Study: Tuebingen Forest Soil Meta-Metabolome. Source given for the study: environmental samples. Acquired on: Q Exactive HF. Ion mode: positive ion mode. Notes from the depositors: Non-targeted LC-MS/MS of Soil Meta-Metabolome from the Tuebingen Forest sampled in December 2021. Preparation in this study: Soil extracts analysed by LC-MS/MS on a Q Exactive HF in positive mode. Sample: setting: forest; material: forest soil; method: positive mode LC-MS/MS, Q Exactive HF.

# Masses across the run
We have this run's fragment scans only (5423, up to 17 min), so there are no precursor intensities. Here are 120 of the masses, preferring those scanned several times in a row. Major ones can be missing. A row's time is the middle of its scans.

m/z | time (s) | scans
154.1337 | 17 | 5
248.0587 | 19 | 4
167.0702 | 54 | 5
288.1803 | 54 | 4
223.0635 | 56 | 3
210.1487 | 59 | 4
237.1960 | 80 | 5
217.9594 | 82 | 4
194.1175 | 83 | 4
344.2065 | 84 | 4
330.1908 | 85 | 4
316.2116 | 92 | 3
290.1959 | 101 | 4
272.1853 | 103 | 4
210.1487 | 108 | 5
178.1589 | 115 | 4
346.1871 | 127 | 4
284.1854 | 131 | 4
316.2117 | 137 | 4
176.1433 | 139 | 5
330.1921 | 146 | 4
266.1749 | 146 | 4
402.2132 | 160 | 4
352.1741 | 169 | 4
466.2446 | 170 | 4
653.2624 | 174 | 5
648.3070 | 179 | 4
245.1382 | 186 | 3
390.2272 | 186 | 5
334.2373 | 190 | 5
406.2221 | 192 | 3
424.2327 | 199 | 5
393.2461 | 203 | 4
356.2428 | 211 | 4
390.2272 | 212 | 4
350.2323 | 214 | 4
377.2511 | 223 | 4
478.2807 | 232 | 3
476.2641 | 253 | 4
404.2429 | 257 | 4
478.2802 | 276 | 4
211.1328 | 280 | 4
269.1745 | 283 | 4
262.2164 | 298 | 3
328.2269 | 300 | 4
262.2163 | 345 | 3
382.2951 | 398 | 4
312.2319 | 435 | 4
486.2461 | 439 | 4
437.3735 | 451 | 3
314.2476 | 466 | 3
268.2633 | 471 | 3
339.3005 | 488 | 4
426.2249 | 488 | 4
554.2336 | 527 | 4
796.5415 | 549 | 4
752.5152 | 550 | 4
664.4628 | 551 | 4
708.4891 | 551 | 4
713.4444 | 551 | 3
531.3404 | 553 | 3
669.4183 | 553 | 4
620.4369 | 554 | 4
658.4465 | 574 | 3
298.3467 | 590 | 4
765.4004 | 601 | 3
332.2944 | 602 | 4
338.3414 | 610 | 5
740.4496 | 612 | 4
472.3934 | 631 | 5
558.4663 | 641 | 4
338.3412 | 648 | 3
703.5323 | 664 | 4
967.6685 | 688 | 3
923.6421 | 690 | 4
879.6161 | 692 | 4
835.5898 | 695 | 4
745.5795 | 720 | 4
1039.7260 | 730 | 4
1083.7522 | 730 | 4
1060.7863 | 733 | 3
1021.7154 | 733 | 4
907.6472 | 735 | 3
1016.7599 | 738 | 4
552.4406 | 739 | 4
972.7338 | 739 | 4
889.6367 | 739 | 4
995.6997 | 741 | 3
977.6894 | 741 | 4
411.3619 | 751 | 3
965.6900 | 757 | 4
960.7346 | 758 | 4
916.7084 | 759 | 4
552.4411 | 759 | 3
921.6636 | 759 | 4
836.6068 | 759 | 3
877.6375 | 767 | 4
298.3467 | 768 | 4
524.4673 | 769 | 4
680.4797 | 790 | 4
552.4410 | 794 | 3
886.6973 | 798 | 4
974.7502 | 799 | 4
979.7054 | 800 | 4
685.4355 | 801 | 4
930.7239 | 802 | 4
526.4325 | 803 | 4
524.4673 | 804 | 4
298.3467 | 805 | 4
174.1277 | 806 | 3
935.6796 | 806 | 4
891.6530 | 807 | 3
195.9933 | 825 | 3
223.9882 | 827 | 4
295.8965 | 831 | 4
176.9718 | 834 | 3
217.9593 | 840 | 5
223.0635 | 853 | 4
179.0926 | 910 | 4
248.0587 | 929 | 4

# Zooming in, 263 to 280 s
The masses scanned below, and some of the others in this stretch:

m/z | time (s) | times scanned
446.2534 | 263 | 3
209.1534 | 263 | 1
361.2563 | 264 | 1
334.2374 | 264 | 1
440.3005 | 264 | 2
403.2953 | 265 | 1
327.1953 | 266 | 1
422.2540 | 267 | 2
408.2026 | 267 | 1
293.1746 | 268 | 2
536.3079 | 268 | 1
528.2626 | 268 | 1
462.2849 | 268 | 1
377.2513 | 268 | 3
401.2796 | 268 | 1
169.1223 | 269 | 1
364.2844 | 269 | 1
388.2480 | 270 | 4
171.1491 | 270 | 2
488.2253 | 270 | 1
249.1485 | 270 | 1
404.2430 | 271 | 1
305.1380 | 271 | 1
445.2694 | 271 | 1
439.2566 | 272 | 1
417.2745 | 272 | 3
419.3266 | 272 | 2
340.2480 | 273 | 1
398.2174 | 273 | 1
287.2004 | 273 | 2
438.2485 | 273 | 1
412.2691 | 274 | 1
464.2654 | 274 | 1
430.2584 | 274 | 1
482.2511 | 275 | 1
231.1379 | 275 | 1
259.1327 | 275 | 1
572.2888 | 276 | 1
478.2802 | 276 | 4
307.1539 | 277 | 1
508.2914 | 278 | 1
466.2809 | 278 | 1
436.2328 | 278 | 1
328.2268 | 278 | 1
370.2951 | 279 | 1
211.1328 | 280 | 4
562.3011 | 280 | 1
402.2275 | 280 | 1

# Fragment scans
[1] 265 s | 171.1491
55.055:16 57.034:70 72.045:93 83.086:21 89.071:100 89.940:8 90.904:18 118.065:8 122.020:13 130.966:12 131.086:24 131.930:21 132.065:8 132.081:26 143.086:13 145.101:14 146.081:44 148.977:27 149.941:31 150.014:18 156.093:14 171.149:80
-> Likely formula C9H18N2O ([M+H]+, ion C9H19N2O+). Confidence 0.81.
Peak assignments: 171.149 C9H19N2O+ precursor; 89.071 C3H9N2O+ (C6H10 lost); 83.086 C6H11+ (C3H8N2O lost); 72.045 C3H6NO+ (C6H13N lost); 57.034 C3H5O+; 55.055 C4H7+

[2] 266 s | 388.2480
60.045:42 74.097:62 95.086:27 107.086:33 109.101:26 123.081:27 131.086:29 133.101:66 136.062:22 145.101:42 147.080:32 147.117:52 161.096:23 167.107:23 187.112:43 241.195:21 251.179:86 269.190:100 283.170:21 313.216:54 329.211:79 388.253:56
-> Mass differences fit C2H5NO2 to 313.216. Ranked ion formulas (unconfirmed): C23H34NO4+ 0.79. Assuming C23H34NO4+: fragment formulas: 329.211 C21H29O3+, 313.216 C21H29O2+, 283.170 C19H23O2+, 269.190 C19H25O+, 251.179 C19H23+, 241.195 C18H25+, 187.112 C13H15O+, 167.107 C10H15O2+, 161.096 C11H13O+, 147.080 C10H11O+, 123.081 C8H11O+, 109.101 C8H13+, 107.086 C8H11+, 95.086 C7H11+, 74.097 C4H12N+, 60.045 C2H6NO+. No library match.

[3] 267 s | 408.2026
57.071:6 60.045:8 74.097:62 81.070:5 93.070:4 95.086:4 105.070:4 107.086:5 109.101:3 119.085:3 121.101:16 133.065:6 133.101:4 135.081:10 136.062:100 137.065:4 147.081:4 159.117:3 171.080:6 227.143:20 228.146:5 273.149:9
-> Low-mass fragments fit 135.081 C9H11O+, 107.086 C8H11+, 74.097 C4H12N+. Formula: undetermined. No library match.

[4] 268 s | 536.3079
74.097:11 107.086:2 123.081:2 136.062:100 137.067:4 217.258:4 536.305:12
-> Low-mass fragments fit 74.097 C4H12N+. Formula: undetermined. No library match.

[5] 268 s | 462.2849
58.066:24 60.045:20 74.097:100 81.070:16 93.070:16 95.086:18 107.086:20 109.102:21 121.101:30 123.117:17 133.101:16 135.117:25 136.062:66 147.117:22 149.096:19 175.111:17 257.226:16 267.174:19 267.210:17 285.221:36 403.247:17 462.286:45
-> Tentative composition C26H40NO6+. Confidence 0.65.
Peak assignments: 462.286 C26H40NO6+ precursor; 285.221 C20H29O+; 267.210 C20H27+; 267.174 C19H23O+; 175.111 C12H15O+; 149.096 C10H13O+; 109.102 C8H13+; 107.086 C8H11+; 95.086 C7H11+; 93.070 C7H9+; 81.070 C6H9+

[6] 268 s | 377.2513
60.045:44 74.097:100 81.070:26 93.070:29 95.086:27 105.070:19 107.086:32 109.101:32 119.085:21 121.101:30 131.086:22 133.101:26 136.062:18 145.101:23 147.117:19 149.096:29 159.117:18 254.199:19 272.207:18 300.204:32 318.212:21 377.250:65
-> Ion formula C22H34NO4+; adduct and structure open. What was isolated is the M+1 isotope of that ion. Confidence 0.98.

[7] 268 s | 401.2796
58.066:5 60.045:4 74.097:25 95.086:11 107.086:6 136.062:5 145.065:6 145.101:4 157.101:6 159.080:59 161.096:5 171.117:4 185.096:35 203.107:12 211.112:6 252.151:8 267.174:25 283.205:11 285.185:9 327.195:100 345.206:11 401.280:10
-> Low-mass fragments fit 107.086 C8H11+, 95.086 C7H11+. Formula: undetermined. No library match.

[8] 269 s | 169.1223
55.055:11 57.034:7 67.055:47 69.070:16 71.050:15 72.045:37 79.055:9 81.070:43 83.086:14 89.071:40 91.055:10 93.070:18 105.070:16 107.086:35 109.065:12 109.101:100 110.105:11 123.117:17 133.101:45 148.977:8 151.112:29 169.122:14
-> Ion formula C10H17O2+; adduct and structure open. Confidence 1.00. Class: Lactones.
Peak assignments: 169.122 C10H17O2+ precursor; 151.112 C10H15O+ (H2O lost); 109.101 C8H13+ (C2H4O2 lost); 109.065 C7H9O+ (C3H8O lost); 107.086 C8H11+ (C2H6O2 lost); 105.070 C8H9+; 93.070 C7H9+ (C3H8O2 lost); 91.055 C7H7+; 83.086 C6H11+ (C4H6O2 lost); 81.070 C6H9+ (C4H8O2 lost); 79.055 C6H7+ (C4H10O2 lost); 71.050 C4H7O+ (C6H10O lost); 69.070 C5H9+; 67.055 C5H7+; 57.034 C3H5O+; 55.055 C4H7+

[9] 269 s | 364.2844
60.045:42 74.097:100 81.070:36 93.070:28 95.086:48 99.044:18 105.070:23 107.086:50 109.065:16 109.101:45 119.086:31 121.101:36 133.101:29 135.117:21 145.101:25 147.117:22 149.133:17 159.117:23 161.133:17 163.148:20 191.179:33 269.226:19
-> Ion formula C22H38NO3+; adduct and structure open. Confidence 1.00.
Peak assignments: 269.226 C20H29+; 191.179 C14H23+; 163.148 C12H19+; 161.133 C12H17+; 149.133 C11H17+; 119.086 C9H11+; 109.101 C8H13+; 109.065 C7H9O+; 107.086 C8H11+; 105.070 C8H9+; 99.044 C5H7O2+; 95.086 C7H11+; 93.070 C7H9+; 81.070 C6H9+; 74.097 C4H12N+; 60.045 C2H6NO+

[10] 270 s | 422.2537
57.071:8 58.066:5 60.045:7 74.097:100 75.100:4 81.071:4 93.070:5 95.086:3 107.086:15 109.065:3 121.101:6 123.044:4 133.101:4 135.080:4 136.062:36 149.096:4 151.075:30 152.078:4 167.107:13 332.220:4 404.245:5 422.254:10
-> Ion formula C23H36NO6+; adduct and structure open. Another ion of the same compound would help confirm this. Confidence 0.91.
Peak assignments: 422.254 C23H36NO6+ precursor; 404.245 C23H34NO5+ (H2O lost); 167.107 C10H15O2+; 151.075 C9H11O2+; 149.096 C10H13O+; 107.086 C8H11+; 93.070 C7H9+; 81.071 C6H9+; 74.097 C4H12N+; 60.045 C2H6NO+; 58.066 C3H8N+; 57.071 C4H9+

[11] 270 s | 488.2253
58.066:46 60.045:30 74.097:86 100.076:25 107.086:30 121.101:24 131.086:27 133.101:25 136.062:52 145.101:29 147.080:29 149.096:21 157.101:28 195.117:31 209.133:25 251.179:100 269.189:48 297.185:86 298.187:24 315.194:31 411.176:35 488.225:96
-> Low-mass fragments fit 149.096 C10H13O+, 147.080 C10H11O+, 107.086 C8H11+, 100.076 C5H10NO+, 74.097 C4H12N+. Formula: undetermined. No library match.

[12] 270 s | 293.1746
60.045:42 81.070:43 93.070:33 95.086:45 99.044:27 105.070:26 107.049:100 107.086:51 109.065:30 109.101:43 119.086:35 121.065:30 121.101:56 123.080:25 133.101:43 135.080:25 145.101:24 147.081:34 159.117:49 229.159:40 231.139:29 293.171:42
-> Likely formula C17H24O4 ([M+H]+, ion C17H25O4+). Confidence 0.84.
Peak assignments: 231.139 C15H19O2+ (C2H6O2 lost); 229.159 C16H21O+ (CH2O2 + H2O lost); 147.081 C10H11O+; 135.080 C9H11O+; 123.080 C8H11O+; 121.065 C8H9O+; 119.086 C9H11+; 109.101 C8H13+; 109.065 C7H9O+; 107.086 C8H11+; 107.049 C7H7O+; 105.070 C8H9+; 99.044 C5H7O2+; 95.086 C7H11+; 93.070 C7H9+; 81.070 C6H9+

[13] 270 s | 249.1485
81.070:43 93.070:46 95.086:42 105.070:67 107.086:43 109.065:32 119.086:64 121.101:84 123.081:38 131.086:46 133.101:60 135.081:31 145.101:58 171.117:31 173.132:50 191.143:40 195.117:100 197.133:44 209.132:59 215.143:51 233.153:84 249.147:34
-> Ion formula C15H21O3+; adduct and structure open. Confidence 1.00.
Peak assignments: 249.147 C15H21O3+ precursor; 195.117 C15H15+ (3 H2O lost); 191.143 C13H19O+ (C2H2O2 lost); 135.081 C9H11O+; 123.081 C8H11O+; 119.086 C9H11+; 109.065 C7H9O+; 107.086 C8H11+; 105.070 C8H9+; 95.086 C7H11+; 93.070 C7H9+; 81.070 C6H9+

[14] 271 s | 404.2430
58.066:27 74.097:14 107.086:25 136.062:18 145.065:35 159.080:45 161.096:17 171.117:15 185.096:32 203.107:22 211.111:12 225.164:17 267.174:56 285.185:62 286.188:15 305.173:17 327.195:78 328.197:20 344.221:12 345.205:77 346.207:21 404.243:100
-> Ion formula C23H34NO5+; adduct and structure open. Confidence 0.98.
Peak assignments: 404.243 C23H34NO5+ precursor; 285.185 C19H25O2+; 267.174 C19H23O+; 225.164 C17H21+; 211.111 C15H15O+; 203.107 C13H15O2+; 185.096 C13H13O+; 161.096 C11H13O+; 159.080 C11H11O+; 145.065 C10H9O+; 107.086 C8H11+

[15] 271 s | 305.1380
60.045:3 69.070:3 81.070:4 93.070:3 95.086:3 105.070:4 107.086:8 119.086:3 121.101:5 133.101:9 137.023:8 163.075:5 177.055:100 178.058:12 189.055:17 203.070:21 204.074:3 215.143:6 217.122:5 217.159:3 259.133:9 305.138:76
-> Likely formula C17H20O5 ([M+H]+, ion C17H21O5+). Confidence 0.95. Class: Prenol lipids.
Peak assignments: 305.138 C17H21O5+ precursor; 259.133 C16H19O3+ (CH2O2 lost); 217.122 C14H17O2+ (C3H4O3 lost); 215.143 C15H19O+ (C2H2O4 lost); 203.070 C12H11O3+; 189.055 C11H9O3+; 177.055 C10H9O3+; 163.075 C10H11O2+; 137.023 C7H5O3+; 107.086 C8H11+
Possible structures for C17H20O5 [M+H]+ (probability): CC1(C(=O)O)CCCC2(C)c3cc(O)c(O)cc3C(=O)CC12 (in silico) (0.09); CC1(C(=O)O)CCCC2(C)c3ccc(O)c(O)c3C(=O)CC12 (in silico) (0.06); not listed (0.85)

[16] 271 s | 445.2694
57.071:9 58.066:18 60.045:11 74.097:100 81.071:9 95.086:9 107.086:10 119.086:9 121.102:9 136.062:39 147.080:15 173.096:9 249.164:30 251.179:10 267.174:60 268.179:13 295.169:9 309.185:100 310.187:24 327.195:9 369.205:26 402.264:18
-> Tentative composition C25H37N2O5+. Confidence 0.56.
Peak assignments: 402.264 C24H36NO4+ (HNCO lost); 369.205 C23H29O4+ (C2H8N2O lost); 327.195 C21H27O3+; 309.185 C21H25O2+; 295.169 C20H23O2+; 267.174 C19H23O+; 251.179 C19H23+; 249.164 C19H21+; 173.096 C12H13O+; 147.080 C10H11O+; 119.086 C9H11+; 107.086 C8H11+; 95.086 C7H11+; 81.071 C6H9+; 74.097 C4H12N+; 60.045 C2H6NO+; 58.066 C3H8N+; 57.071 C4H9+

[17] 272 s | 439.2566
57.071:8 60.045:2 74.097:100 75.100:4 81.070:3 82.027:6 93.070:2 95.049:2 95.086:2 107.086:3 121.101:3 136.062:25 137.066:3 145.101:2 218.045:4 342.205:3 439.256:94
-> Tentative composition C24H36N2NaO4+. Another ion of the same compound would help confirm this. Confidence 0.86.
Peak assignments: 439.256 C24H36N2NaO4+ precursor; 218.045 C11H8NO4+; 82.027 C2H5NNaO+; 74.097 C4H12N+; 57.071 C4H9+

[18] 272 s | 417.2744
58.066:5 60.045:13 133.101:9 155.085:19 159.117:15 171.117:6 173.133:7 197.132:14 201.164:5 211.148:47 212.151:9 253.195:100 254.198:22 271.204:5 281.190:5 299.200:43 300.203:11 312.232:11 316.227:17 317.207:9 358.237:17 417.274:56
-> Tentative composition C24H37N2O4+. Another ion of the same compound would help confirm this. Confidence 0.90.
Peak assignments: 417.274 C24H37N2O4+ precursor; 358.237 C22H32NO3+ (C2H5NO lost); 316.227 C20H30NO2+; 312.232 C21H30NO+; 299.200 C20H27O2+; 281.190 C20H25O+; 253.195 C19H25+; 211.148 C16H19+; 201.164 C15H21+; 197.132 C15H17+; 155.085 C12H11+; 60.045 C2H6NO+; 58.066 C3H8N+

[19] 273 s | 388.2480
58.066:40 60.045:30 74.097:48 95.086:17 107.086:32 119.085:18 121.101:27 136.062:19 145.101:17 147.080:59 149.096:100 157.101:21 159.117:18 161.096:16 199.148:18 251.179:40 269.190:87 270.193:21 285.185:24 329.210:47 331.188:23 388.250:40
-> Tentative composition C23H34NO4+. Confidence 0.82.
Peak assignments: 388.250 C23H34NO4+ precursor; 285.185 C19H25O2+; 269.190 C19H25O+; 251.179 C19H23+; 199.148 C15H19+; 161.096 C11H13O+; 149.096 C10H13O+; 147.080 C10H11O+; 119.085 C9H11+; 107.086 C8H11+; 95.086 C7H11+; 74.097 C4H12N+; 60.045 C2H6NO+; 58.066 C3H8N+

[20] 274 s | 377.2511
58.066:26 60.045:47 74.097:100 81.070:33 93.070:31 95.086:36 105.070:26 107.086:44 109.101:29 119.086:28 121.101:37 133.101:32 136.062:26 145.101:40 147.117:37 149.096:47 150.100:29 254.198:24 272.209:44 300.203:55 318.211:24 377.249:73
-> Ion formula C22H34NO4+; adduct and structure open. What was isolated is the M+1 isotope of that ion. Confidence 0.97.

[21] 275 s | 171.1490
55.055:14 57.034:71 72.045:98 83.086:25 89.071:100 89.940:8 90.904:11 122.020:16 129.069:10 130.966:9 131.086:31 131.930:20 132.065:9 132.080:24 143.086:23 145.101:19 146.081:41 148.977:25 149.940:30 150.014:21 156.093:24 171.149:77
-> Likely formula C9H18N2O ([M+H]+, ion C9H19N2O+). Confidence 0.80.
Peak assignments: 171.149 C9H19N2O+ precursor; 89.071 C3H9N2O+ (C6H10 lost); 83.086 C6H11+ (C3H8N2O lost); 72.045 C3H6NO+ (C6H13N lost); 57.034 C3H5O+; 55.055 C4H7+

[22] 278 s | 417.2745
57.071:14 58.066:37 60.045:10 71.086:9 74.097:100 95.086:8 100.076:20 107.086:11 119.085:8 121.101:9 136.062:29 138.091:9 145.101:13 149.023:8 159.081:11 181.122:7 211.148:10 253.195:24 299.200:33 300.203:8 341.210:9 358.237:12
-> Ion formula C24H37N2O4+; adduct and structure open. Another ion of the same compound would help confirm this. Confidence 0.97.
Peak assignments: 358.237 C22H32NO3+ (C2H5NO lost); 299.200 C20H27O2+; 253.195 C19H25+; 211.148 C16H19+; 181.122 C11H17O2+; 159.081 C11H11O+; 149.023 C8H5O3+; 138.091 C8H12NO+; 119.085 C9H11+; 107.086 C8H11+; 100.076 C5H10NO+; 95.086 C7H11+; 74.097 C4H12N+; 71.086 C5H11+; 60.045 C2H6NO+; 58.066 C3H8N+; 57.071 C4H9+

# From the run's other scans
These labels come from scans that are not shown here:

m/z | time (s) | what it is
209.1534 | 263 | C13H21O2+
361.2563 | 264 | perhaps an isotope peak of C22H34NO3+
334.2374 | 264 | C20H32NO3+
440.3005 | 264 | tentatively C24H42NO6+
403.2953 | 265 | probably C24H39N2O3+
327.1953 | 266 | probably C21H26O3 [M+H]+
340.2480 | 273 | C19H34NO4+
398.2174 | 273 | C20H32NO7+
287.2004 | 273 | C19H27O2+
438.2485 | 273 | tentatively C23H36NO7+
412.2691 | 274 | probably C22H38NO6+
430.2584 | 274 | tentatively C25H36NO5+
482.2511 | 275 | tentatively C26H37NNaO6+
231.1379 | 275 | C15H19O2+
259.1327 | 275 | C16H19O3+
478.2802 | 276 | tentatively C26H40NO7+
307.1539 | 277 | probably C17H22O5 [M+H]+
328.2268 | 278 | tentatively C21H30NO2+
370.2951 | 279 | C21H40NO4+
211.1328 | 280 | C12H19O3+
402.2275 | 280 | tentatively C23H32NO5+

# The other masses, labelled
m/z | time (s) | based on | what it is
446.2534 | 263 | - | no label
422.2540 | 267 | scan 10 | probably C23H36NO6+
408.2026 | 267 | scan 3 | no label
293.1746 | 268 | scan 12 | probably C17H24O4 [M+H]+
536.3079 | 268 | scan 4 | no label
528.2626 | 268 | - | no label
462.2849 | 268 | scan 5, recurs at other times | tentatively C26H40NO6+ (perhaps background, or a peak's tail)
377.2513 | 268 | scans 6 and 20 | perhaps an isotope peak of C22H34NO4+
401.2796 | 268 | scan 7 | no label
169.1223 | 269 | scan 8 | C10H17O2+
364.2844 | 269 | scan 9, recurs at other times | C22H38NO3+ (perhaps background, or a peak's tail)
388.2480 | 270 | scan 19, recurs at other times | tentatively C23H34NO4+ (perhaps background, or a peak's tail)
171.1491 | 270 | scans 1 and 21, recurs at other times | probably C9H18N2O [M+H]+ (perhaps background, or a peak's tail)
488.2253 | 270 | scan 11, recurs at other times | no label (perhaps background, or a peak's tail)
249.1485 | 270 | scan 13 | C15H21O3+
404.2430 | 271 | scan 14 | C23H34NO5+
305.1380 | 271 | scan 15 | probably C17H20O5 [M+H]+
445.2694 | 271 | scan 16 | tentatively C25H37N2O5+
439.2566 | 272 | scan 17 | tentatively C24H36N2NaO4+
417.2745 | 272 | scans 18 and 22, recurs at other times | tentatively C24H37N2O4+ (perhaps background, or a peak's tail)
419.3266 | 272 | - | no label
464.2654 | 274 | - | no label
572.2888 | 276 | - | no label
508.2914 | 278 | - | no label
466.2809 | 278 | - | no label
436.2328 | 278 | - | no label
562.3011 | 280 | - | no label